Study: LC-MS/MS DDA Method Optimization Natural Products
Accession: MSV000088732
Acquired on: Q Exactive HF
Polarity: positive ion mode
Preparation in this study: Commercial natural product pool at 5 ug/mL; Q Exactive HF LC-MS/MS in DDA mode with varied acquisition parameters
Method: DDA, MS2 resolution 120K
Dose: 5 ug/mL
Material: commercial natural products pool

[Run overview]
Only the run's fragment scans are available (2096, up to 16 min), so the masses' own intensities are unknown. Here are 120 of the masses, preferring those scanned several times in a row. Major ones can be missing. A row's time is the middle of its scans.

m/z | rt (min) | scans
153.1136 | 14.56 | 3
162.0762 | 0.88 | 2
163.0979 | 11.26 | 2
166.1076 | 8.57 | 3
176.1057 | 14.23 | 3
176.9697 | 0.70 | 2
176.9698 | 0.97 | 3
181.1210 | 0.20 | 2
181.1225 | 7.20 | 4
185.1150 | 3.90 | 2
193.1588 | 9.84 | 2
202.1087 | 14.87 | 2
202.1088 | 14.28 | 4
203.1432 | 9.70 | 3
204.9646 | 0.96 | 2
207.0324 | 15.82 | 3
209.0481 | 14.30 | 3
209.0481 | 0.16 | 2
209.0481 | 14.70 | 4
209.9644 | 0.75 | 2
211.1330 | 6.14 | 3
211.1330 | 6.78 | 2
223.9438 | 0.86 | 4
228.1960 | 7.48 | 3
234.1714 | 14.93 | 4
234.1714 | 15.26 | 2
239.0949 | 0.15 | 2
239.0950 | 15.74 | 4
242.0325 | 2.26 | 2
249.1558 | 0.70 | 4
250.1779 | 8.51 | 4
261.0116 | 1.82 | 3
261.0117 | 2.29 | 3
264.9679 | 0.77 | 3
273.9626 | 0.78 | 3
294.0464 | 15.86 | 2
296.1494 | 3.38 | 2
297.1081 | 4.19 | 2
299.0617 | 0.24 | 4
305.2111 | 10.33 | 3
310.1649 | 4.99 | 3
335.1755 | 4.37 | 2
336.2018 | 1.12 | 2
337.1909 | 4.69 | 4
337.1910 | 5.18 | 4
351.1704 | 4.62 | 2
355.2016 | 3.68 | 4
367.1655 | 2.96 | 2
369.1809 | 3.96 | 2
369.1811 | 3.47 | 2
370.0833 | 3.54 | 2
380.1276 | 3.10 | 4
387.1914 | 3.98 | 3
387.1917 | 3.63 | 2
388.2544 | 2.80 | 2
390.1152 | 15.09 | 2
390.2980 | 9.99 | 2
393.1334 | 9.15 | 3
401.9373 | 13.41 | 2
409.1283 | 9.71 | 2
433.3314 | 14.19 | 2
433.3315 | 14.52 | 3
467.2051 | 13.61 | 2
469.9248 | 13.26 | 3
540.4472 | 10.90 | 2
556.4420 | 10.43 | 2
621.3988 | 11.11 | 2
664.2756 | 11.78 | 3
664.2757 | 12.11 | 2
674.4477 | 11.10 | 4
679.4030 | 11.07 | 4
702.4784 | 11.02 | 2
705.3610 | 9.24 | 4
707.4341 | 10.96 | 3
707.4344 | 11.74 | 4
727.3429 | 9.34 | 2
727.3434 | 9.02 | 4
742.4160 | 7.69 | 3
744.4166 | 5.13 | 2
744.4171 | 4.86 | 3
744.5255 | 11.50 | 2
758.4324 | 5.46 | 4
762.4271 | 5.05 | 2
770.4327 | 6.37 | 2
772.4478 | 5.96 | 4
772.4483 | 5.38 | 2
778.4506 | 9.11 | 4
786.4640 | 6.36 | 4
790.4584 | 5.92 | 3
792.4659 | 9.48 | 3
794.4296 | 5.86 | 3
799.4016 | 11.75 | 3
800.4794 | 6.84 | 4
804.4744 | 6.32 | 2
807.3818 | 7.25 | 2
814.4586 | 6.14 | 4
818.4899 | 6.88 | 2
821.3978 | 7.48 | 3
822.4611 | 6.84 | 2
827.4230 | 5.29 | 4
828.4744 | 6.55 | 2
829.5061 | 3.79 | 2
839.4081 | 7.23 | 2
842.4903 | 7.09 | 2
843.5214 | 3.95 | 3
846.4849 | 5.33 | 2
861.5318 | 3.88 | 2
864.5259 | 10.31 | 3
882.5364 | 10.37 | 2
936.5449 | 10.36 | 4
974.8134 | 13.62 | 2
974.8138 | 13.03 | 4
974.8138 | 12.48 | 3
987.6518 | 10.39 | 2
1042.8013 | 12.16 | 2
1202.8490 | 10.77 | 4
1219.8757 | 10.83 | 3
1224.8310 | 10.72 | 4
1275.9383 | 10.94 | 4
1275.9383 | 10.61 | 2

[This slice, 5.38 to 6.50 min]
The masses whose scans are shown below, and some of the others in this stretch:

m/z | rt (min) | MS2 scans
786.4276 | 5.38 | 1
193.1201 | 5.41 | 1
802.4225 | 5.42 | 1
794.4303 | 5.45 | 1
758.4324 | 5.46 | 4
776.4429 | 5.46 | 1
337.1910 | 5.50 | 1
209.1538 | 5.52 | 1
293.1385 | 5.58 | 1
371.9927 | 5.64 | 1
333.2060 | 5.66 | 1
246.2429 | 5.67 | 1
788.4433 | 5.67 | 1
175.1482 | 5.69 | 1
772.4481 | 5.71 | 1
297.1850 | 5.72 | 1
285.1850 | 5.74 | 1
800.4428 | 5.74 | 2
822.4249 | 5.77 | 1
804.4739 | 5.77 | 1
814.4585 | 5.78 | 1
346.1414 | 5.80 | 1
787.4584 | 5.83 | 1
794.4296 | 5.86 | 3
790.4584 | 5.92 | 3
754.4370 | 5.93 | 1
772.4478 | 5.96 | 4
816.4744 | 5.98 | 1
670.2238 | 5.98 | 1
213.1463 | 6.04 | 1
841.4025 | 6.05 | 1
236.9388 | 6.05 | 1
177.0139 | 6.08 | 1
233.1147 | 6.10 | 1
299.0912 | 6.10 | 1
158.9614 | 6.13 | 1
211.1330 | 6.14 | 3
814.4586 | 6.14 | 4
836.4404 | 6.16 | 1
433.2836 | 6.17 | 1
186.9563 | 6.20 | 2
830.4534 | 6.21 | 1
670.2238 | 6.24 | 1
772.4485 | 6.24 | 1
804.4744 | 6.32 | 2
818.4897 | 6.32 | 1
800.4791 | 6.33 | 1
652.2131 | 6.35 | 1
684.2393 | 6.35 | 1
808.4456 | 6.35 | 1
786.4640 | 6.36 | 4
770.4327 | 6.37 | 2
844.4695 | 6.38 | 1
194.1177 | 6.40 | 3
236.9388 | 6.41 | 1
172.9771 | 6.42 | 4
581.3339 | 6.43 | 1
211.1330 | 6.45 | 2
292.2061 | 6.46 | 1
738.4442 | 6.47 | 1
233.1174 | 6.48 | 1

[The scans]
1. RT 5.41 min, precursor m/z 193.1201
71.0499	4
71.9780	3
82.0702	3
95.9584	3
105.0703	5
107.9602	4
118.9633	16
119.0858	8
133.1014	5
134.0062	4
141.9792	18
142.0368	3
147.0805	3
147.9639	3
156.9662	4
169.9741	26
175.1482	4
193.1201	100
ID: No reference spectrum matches. No formula scored well. Small ions: 119.0858 C9H11+.

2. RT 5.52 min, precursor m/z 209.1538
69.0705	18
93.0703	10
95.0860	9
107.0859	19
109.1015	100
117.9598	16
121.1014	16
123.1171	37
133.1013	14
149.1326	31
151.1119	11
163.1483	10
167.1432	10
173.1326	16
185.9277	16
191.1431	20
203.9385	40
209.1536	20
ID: Ion formula C13H21O2+; adduct and structure open.
Annotated peaks:
  69.0705 C5H9+
  93.0703 C7H9+
  95.0860 C7H11+
  107.0859 C8H11+
  109.1015 C8H13+
  121.1014 C9H13+ (C4H8O2 lost)
  123.1171 C9H15+ (C4H6O2 lost)
  133.1013 C10H13+ (C3H8O2 lost)
  149.1326 C11H17+ (C2H4O2 lost)
  151.1119 C10H15O+ (C3H6O lost)
  163.1483 C12H19+ (CH2O2 lost)
  167.1432 C11H19O+ (C2H2O lost)
  173.1326 C13H17+ (2 H2O lost)
  191.1431 C13H19O+ (H2O lost)
  209.1536 C13H21O2+ precursor

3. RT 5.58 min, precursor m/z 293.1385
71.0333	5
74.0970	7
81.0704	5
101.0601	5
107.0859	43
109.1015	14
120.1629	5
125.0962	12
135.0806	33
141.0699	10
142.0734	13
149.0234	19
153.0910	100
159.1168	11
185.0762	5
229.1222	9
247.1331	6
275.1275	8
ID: Ion C16H21O5+, likely [M+H]+ of C16H20O5; structure open.
Annotated peaks:
  81.0704 C6H9+
  101.0601 C5H9O2+
  107.0859 C8H11+
  109.1015 C8H13+
  125.0962 C8H13O+
  135.0806 C9H11O+
  141.0699 C11H9+
  149.0234 C8H5O3+
  153.0910 C9H13O2+
  159.1168 C12H15+
  229.1222 C15H17O2+ (CH2O2 + H2O lost)
  247.1331 C15H19O3+ (CH2O2 lost)
  275.1275 C16H19O4+ (H2O lost)

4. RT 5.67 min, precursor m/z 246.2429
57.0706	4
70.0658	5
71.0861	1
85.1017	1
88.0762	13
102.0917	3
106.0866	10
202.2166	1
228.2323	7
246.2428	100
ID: Ion formula C14H32NO2+; adduct and structure open.
Annotated peaks:
  57.0706 C4H9+
  71.0861 C5H11+
  85.1017 C6H13+
  202.2166 C12H28NO+ (C2H4O lost)
  228.2323 C14H30NO+ (H2O lost)
  246.2428 C14H32NO2+ precursor

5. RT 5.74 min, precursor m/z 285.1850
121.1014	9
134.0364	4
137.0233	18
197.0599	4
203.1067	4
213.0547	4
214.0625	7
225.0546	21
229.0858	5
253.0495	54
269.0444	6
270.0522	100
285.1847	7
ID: Ion formula C19H25O2+; adduct and structure open. A better scan would help confirm this.

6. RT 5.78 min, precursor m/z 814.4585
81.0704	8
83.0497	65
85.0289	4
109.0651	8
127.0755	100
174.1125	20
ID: midecamycin, C41H67NO15, [M+H]+, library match (level 2). SMILES CCC(=O)OC1CC(=O)OC(C)CC=CC=CC(O)C(C)CC(CC=O)C(OC2OC(C)C(OC3CC(C)(O)C(OC(=O)CC)C(C)O3)C(N(C)C)C2O)C1OC. Belongs to Organooxygen compounds.
Annotated peaks:
  81.0704 C6H9+
  83.0497 C5H7O+
  85.0289 C4H5O2+
  109.0651 C7H9O+
  127.0755 C7H11O2+
  174.1125 C8H16NO3+

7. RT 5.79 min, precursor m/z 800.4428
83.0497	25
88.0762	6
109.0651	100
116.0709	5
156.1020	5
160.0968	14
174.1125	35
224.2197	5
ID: Tentatively CCC(=O)OC1CC(=O)OC(C)CC=CC=CC(O)C(C)CC(CC=O)C(OC2OC(C)C(OC3CC(C)(O)C(OC(C)=O)C(C)O3)C(N(C)C)C2O)C1OC or a related isomer (C40H65NO15, [M+H]+). Class: Carboxylic acids and derivatives.
Annotated peaks:
  83.0497 C5H7O+
  88.0762 C4H10NO+
  109.0651 C7H9O+
  116.0709 C5H10NO2+
  156.1020 C8H14NO2+
  160.0968 C7H14NO3+
  174.1125 C8H16NO3+

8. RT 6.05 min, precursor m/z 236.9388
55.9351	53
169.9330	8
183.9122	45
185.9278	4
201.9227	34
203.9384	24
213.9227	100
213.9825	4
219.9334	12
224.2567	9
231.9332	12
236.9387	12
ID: Reads as inorganic or metal-containing ion.

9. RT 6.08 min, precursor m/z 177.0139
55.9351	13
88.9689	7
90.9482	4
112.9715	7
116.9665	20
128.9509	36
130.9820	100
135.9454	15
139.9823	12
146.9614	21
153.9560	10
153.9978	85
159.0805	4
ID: Reads as inorganic or metal-containing ion.

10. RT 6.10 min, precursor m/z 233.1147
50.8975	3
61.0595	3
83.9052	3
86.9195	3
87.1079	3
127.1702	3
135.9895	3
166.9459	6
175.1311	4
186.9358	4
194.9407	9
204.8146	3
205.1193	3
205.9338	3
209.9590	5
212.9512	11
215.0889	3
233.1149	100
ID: Ion formula C12H18NaO3+; adduct and structure open. This ion alone may not settle the call.

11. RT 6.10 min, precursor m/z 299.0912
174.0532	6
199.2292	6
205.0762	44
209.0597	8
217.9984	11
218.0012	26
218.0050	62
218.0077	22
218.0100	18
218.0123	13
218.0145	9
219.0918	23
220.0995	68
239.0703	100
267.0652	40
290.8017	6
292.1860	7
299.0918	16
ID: Best ion formula, uncertain: C17H15O5+.

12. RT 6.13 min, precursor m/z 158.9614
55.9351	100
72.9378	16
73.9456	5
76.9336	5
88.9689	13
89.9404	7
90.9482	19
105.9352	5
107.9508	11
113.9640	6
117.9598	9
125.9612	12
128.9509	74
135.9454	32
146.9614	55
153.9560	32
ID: Reads as salt cluster ion.

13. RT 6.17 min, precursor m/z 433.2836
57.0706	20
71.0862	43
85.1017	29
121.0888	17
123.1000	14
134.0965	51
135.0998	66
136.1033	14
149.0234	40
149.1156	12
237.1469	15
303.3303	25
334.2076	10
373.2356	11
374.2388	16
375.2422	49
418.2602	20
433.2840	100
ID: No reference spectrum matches. No formula scored well. Small ions: 134.0965 C9H12N+, 85.1017 C6H13+.

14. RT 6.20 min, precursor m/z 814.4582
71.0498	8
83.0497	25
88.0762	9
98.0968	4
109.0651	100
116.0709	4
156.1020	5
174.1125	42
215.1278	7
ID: Ion C41H68NO15+, likely [M+H]+ of C41H67NO15; structure open. Class: Carboxylic acids and derivatives.
Ranked candidates for C41H67NO15 [M+H]+:
  Leucomycin V, 3-acetate 4B-butanoate, CCCC(=O)OC1C(C)OC(OC2C(C)OC(OC3C(CC=O)CC(C)C(O)C=CC=CCC(C)OC(=O)CC(OC(C)=O)C3OC)C(O)C2N(C)C)CC1(C)O, p=19%
  midecamycin, CCC(=O)OC1CC(=O)OC(C)CC=CC=CC(O)C(C)CC(CC=O)C(OC2OC(C)C(OC3CC(C)(O)C(OC(=O)CC)C(C)O3)C(N(C)C)C2O)C1OC, p=13%
  CCCC(=O)OC1C(C)OC(OC2C(C)OC(OC3C(CC=O)CC(C)C(OC(C)=O)C=CC=CCC(C)OC(=O)CC(O)C3OC)C(O)C2N(C)C)CC1(C)O, p=7%
  COC1C(OC(C)=O)CC(=O)OC(C)CC=CC=CC(O)C(C)CC(CC=O)C1OC1OC(C)C(OC2CC(C)(O)C(OC(=O)C(C)C)C(C)O2)C(N(C)C)C1O (in silico), p=7%
  CCCC(=O)OC1(C)CC(OC2C(C)OC(OC3C(CC=O)CC(C)C(O)C=CC=CCC(C)OC(=O)CC(OC(C)=O)C3OC)C(O)C2N(C)C)OC(C)C1O, p=6%
  something else, p=48%
Annotated peaks:
  71.0498 C4H7O+
  83.0497 C5H7O+
  88.0762 C4H10NO+
  98.0968 C6H12N+
  109.0651 C7H9O+
  116.0709 C5H10NO2+
  156.1020 C8H14NO2+
  174.1125 C8H16NO3+
  215.1278 C11H19O4+

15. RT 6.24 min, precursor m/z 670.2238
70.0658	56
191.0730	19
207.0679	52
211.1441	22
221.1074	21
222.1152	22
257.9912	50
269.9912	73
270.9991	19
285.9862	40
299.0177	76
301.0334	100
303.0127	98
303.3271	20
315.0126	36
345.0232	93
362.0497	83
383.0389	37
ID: Tentatively CC(C)CC1C(=O)N2CCCC2C2(O)OC(NC(=O)C3C=C4c5cccc6[nH]c(Br)c(c56)CC4[N+](C)([O-])C3)(C(C)C)C(=O)N12 or a related isomer (C32H40BrN5O6, [M+H]+). Class: Ergoline and derivatives.
Ranked candidates for C32H40BrN5O6 [M+H]+:
  CC(C)CC1C(=O)N2CCCC2C2(O)OC(NC(=O)C3C=C4c5cccc6[nH]c(Br)c(c56)CC4[N+](C)([O-])C3)(C(C)C)C(=O)N12, p=23%
  CCC(C)C1C(=O)N2CCCC2C2(O)OC(NC(=O)C3C=C4c5cccc6[nH]c(Br)c(c56)CC4[N+](C)([O-])C3)(C(C)C)C(=O)N12 (in silico), p=5%
  CC(C)CC1C(=O)N2CCCC2C2(O)OC(NC(=O)C3(O)C=C4c5cccc6[nH]c(Br)c(c56)CC4N(C)C3)(C(C)C)C(=O)N12, p=5%
  something else, p=67%
Annotated peaks:
  70.0658 C4H8N+
  191.0730 C14H9N+•
  207.0679 C14H9NO+•
  211.1441 C11H19N2O2+
  221.1074 C15H13N2+
  222.1152 C15H14N2+•
  257.9912 C13H9BrN+
  269.9912 C14H9BrN+
  285.9862 C14H9BrNO+
  299.0177 C15H12BrN2+
  301.0334 C15H14BrN2+
  303.0127 C14H12BrN2O+
  315.0126 C15H12BrN2O+
  345.0232 C16H14BrN2O2+
  362.0497 C16H17BrN3O2+
  383.0389 C19H16BrN2O2+

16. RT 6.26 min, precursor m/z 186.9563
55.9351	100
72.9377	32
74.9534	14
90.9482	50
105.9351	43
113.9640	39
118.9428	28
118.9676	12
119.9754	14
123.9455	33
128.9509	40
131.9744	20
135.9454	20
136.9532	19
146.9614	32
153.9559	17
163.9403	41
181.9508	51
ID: Reads as inorganic or metal-containing ion.

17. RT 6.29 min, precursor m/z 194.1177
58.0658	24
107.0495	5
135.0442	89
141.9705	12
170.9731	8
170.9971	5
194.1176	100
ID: Ion C11H16NO2+, likely [M+H]+ of C11H15NO2; structure open. A better scan would help confirm this.
Annotated peaks:
  58.0658 C3H8N+
  107.0495 C7H7O+ (C4H9NO lost)
  135.0442 C8H7O2+ (C3H9N lost)
  194.1176 C11H16NO2+ precursor

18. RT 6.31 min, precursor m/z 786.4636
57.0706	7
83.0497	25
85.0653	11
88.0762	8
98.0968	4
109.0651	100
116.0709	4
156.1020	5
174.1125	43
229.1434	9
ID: Neutral formula C40H67NO14 ([M+H]+); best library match Turimycin H-5, SMILES COC1C(O)CC(=O)OC(C)CC=CC=CC(O)C(C)CC(CC=O)C1OC1OC(C)C(OC2CC(C)(O)C(OC(=O)CC(C)C)C(C)O2)C(N(C)C)C1O. (Organic oxygen compounds / Organooxygen compounds).
Annotated peaks:
  57.0706 C4H9+ (*CC(C)C)
  83.0497 C5H7O+
  85.0653 C5H9O+ (*C(=O)CC(C)C)
  88.0762 C4H10NO+
  98.0968 C6H12N+
  109.0651 C7H9O+
  116.0709 C5H10NO2+
  156.1020 C8H14NO2+
  174.1125 C8H16NO3+
  229.1434 C12H21O4+ (*C1CC(C)(O)C(OC(=O)CC(C)C)C(C)O1)

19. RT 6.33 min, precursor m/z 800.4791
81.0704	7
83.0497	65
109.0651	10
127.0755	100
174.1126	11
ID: Ion C41H70NO14+, likely [M+H]+ of C41H69NO14; structure open.
Ranked candidates for C41H69NO14 [M+H]+:
  Leucomycin A13, CCCCCC(=O)OC1C(C)OC(OC2C(C)OC(OC3C(CC=O)CC(C)C(O)C=CC=CCC(C)OC(=O)CC(O)C3OC)C(O)C2N(C)C)CC1(C)O, p=19%
  CCC(=O)OC1CC(=O)OC(C)CC=CC=CC(O)C(C)CC(CC)C(OC2OC(C)C(OC3CC(C)(O)C(OC(=O)CC)C(C)O3)C(N(C)C)C2O)C1OC, p=6%
  CCCCCC(=O)OC1(C)CC(OC2C(C)OC(OC3C(CC=O)CC(C)C(O)C=CC=CCC(C)OC(=O)CC(O)C3OC)C(O)C2N(C)C)OC(C)C1O, p=3%
  something else, p=72%
Annotated peaks:
  81.0704 C6H9+
  83.0497 C5H7O+
  109.0651 C7H9O+
  127.0755 C7H11O2+
  174.1126 C8H16NO3+

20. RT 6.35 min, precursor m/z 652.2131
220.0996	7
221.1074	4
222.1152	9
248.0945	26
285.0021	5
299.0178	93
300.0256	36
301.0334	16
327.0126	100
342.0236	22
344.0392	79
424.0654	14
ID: Ion C32H39BrN5O5+, likely [M+H]+ of C32H38BrN5O5; structure open.
Ranked candidates for C32H38BrN5O5 [M+H]+:
  CC(C)CC1C(=O)N2CCCC2C2(O)OC(NC(=O)C3=CN(C)C4Cc5c(Br)[nH]c6cccc(c56)C4=C3)(C(C)C)C(=O)N12 (in silico), p=7%
  CCC(C)C1C(=O)N2CCCC2C2(O)OC(NC(=O)C3=CN(C)C4Cc5c(Br)[nH]c6cccc(c56)C4=C3)(C(C)C)C(=O)N12 (in silico), p=3%
  something else, p=90%
Annotated peaks:
  221.1074 C15H13N2+
  248.0945 C16H12N2O+•
  285.0021 C14H10BrN2+
  299.0178 C15H12BrN2+
  300.0256 C15H13BrN2+•
  301.0334 C15H14BrN2+
  327.0126 C16H12BrN2O+
  342.0236 C16H13BrN3O+
  344.0392 C16H15BrN3O+
  424.0654 C21H19BrN3O2+

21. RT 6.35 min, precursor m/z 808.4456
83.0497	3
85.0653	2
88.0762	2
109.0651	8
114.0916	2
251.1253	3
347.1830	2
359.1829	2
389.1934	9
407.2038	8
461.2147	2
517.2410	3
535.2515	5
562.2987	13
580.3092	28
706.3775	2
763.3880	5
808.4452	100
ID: Elutes with scan 18, and together they fit one molecule, C40H67NO14, as [M+H]+ there and [M+Na]+ here. [M+Na]+ of C40H67NO14, probably Turimycin H-5, COC1C(O)CC(=O)OC(C)CC=CC=CC(O)C(C)CC(CC=O)C1OC1OC(C)C(OC2CC(C)(O)C(OC(=O)CC(C)C)C(C)O2)C(N(C)C)C1O.
Ranked candidates for C40H67NO14 [M+Na]+:
  Turimycin H-5, COC1C(O)CC(=O)OC(C)CC=CC=CC(O)C(C)CC(CC=O)C1OC1OC(C)C(OC2CC(C)(O)C(OC(=O)CC(C)C)C(C)O2)C(N(C)C)C1O, p=74%
  CCCCC(=O)OC1C(C)OC(OC2C(C)OC(OC3C(CC=O)CC(C)C(O)C=CC=CCC(C)OC(=O)CC(O)C3OC)C(O)C2N(C)C)CC1(C)O, p=6%
  something else, p=20%
Annotated peaks:
  83.0497 C5H7O+
  85.0653 C5H9O+ (*C(=O)CC(C)C)
  88.0762 C4H10NO+
  109.0651 C7H9O+
  114.0916 C6H12NO+
  251.1253 C12H20NaO4+
  347.1830 C18H28NaO5+
  359.1829 C19H28NaO5+
  389.1934 C20H30NaO6+
  407.2038 C20H32NaO7+
  461.2147 C23H34NaO8+
  517.2410 C26H38NaO9+
  535.2515 C26H40NaO10+
  562.2987 C28H45NNaO9+
  580.3092 C28H47NNaO10+
  706.3775 C35H57NNaO12+
  763.3880 C38H60NaO14+ (C2H7N lost)
  808.4452 C40H67NNaO14+ precursor

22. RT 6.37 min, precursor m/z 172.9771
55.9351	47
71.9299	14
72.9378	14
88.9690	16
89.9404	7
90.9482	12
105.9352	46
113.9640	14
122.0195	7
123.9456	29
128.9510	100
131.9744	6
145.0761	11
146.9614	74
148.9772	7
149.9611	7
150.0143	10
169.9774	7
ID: Reads as inorganic or metal-containing ion.

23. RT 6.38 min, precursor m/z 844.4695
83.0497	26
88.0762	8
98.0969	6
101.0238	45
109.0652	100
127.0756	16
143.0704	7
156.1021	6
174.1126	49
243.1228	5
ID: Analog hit: midecamycin | CCC(=O)OC1CC(=O)OC(C)CC=CC=CC(O)C(C)CC(CC=O)C(OC2OC(C)C(OC3CC(C)(O)C(OC(=O)CC)C(C)O3)C(N(C)C)C2O)C1OC | [M+H]+ | delta +30.0106 | +CH2O. (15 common, 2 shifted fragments) Formula C42H69NO16, [M+H]+. Treat the relationship as a lead only.
Annotated peaks:
  83.0497 C5H7O+
  88.0762 C4H10NO+
  98.0969 C6H12N+
  109.0652 C7H9O+
  127.0756 C7H11O2+
  156.1021 C8H14NO2+
  174.1126 C8H16NO3+

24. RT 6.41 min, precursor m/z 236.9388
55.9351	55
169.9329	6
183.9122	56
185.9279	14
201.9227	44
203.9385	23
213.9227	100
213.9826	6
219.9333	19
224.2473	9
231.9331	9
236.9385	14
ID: Reads as inorganic or metal-containing ion.

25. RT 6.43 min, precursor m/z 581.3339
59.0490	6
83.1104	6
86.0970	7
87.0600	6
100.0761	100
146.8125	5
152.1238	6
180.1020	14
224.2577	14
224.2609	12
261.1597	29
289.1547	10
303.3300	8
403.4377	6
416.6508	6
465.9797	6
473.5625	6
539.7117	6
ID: Ion C32H45N4O6+, likely [M+H]+ of C32H44N4O6; structure open.
Ranked candidates for C32H44N4O6 [M+H]+:
  COC(=O)C(Cc1ccccc1)NC(=O)C(CC(C)C)NC(=O)C(CCc1ccccc1)NC(=O)CN1CCOCC1, p=39%
  CC(C)CC(NC(=O)C(CCc1ccccc1)NC(=O)CN1CCOCC1)C(=O)N(C)C(Cc1ccccc1)C(=O)O, p=7%
  something else, p=54%
Annotated peaks:
  59.0490 C3H7O+
  86.0970 C5H12N+
  100.0761 C5H10NO+
  180.1020 C10H14NO2+
  261.1597 C15H21N2O2+
  289.1547 C16H21N2O3+

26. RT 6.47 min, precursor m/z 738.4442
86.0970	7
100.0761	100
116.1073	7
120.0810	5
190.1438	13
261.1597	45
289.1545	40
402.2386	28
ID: [M+H]+ of C40H59N5O8; probably CC(C)CC(NC(=O)C(CCc1ccccc1)NC(=O)CN1CCOCC1)C(=O)NC(Cc1ccccc1)C(=O)NC(CC(C)C)C(=O)C(C)(O)CO or a near isomer. Class: Carboxylic acids and derivatives.
Annotated peaks:
  86.0970 C5H12N+
  100.0761 C5H10NO+
  116.1073 C6H14NO+
  120.0810 C8H10N+
  190.1438 C9H20NO3+
  261.1597 C15H21N2O2+
  289.1545 C16H21N2O3+
  402.2386 C22H32N3O4+

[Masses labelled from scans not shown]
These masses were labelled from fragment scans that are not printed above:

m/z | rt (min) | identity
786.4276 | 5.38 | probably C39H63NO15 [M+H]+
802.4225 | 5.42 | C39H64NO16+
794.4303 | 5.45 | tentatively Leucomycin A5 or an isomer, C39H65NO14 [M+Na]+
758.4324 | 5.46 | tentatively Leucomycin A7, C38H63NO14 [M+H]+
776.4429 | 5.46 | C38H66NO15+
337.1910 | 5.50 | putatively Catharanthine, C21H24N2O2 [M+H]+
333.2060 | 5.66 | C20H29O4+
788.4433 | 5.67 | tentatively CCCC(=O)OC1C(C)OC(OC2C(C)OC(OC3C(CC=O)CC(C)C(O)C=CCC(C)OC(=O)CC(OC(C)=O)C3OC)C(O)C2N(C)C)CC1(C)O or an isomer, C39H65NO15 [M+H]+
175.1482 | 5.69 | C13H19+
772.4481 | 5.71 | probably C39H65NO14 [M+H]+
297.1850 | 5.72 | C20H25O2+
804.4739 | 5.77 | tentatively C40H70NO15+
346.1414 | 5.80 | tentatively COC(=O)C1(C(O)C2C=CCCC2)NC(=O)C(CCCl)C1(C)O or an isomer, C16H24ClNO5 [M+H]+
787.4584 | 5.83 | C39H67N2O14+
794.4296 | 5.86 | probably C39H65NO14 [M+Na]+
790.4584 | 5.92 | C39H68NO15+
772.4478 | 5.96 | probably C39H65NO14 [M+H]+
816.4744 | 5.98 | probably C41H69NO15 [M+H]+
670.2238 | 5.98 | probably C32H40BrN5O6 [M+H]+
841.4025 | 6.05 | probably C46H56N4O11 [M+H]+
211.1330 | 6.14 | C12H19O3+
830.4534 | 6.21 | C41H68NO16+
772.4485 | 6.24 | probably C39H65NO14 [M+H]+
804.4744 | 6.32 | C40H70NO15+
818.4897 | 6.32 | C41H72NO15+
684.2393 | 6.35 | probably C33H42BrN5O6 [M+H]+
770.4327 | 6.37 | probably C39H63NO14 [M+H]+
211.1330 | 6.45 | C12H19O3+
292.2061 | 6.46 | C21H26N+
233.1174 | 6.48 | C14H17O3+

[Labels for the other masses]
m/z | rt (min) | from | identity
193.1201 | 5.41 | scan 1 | unlabelled
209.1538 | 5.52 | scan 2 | C13H21O2+
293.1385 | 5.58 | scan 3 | probably C16H20O5 [M+H]+
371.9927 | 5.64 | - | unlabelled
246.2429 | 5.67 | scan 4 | C14H32NO2+
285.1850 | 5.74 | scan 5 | probably C19H25O2+
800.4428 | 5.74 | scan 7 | tentatively CCC(=O)OC1CC(=O)OC(C)CC=CC=CC(O)C(C)CC(CC=O)C(OC2OC(C)C(OC3CC(C)(O)C(OC(C)=O)C(C)O3)C(N(C)C)C2O)C1OC or an isomer, C40H65NO15 [M+H]+
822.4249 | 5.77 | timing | probably [M+Na]+ of the molecule that gives 800.4428 (C40H65NO15)
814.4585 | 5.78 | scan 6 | putatively midecamycin, C41H67NO15 [M+H]+
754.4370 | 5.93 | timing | probably [M+H-H2O]+ of the molecule that gives 794.4296 (C39H65NO14)
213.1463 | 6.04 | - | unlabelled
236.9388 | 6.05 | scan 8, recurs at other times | probably an inorganic or metal-containing ion (perhaps background, or a peak's tail)
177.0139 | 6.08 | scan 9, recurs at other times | probably an inorganic or metal-containing ion (perhaps background, or a peak's tail)
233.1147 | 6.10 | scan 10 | probably C12H18NaO3+
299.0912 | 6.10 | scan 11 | tentatively C17H15O5+
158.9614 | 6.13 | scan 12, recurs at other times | probably a salt cluster ion (perhaps background, or a peak's tail)
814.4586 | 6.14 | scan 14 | probably C41H67NO15 [M+H]+
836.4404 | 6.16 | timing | probably [M+Na]+ of the molecule that gives 814.4586 (C41H67NO15)
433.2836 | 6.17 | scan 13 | unlabelled
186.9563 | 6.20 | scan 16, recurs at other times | probably an inorganic or metal-containing ion (perhaps background, or a peak's tail)
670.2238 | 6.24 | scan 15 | tentatively CC(C)CC1C(=O)N2CCCC2C2(O)OC(NC(=O)C3C=C4c5cccc6[nH]c(Br)c(c56)CC4[N+](C)([O-])C3)(C(C)C)C(=O)N12 or an isomer, C32H40BrN5O6 [M+H]+
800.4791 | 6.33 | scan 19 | probably C41H69NO14 [M+H]+
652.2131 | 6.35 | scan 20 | probably C32H38BrN5O5 [M+H]+
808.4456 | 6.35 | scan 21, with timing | probably [M+Na]+ of the molecule that gives 786.4640 (putatively Turimycin H-5)
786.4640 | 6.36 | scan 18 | putatively Turimycin H-5, C40H67NO14 [M+H]+
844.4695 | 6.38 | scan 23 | probably C42H69NO16 [M+H]+
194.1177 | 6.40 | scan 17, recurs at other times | probably C11H15NO2 [M+H]+ (perhaps background, or a peak's tail)
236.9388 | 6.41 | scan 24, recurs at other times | probably an inorganic or metal-containing ion (perhaps background, or a peak's tail)
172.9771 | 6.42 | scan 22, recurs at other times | probably an inorganic or metal-containing ion (perhaps background, or a peak's tail)
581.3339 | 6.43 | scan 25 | probably C32H44N4O6 [M+H]+
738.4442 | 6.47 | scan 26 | likely CC(C)CC(NC(=O)C(CCc1ccccc1)NC(=O)CN1CCOCC1)C(=O)NC(Cc1ccccc1)C(=O)NC(CC(C)C)C(=O)C(C)(O)CO or an isomer, C40H59N5O8 [M+H]+

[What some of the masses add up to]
- At 5.74 min, 2 masses probably come from one molecule, tentatively CCC(=O)OC1CC(=O)OC(C)CC=CC=CC(O)C(C)CC(CC=O)C(OC2OC(C)C(OC3CC(C)(O)C(OC(C)=O)C(C)O3)C(N(C)C)C2O)C1OC or an isomer (C40H65NO15): 800.4428 [M+H]+ and 822.4249 [M+Na]+.
- At 5.86 min, 2 masses probably come from one molecule, C39H65NO14: 794.4296 [M+Na]+ and 754.4370 [M+H-H2O]+.
- At 6.14 min, 2 masses probably come from one molecule, C41H67NO15: 814.4586 [M+H]+ and 836.4404 [M+Na]+.
- At 6.36 min, 2 masses probably come from one molecule, putatively Turimycin H-5 (C40H67NO14): 786.4640 [M+H]+ and 808.4456 [M+Na]+.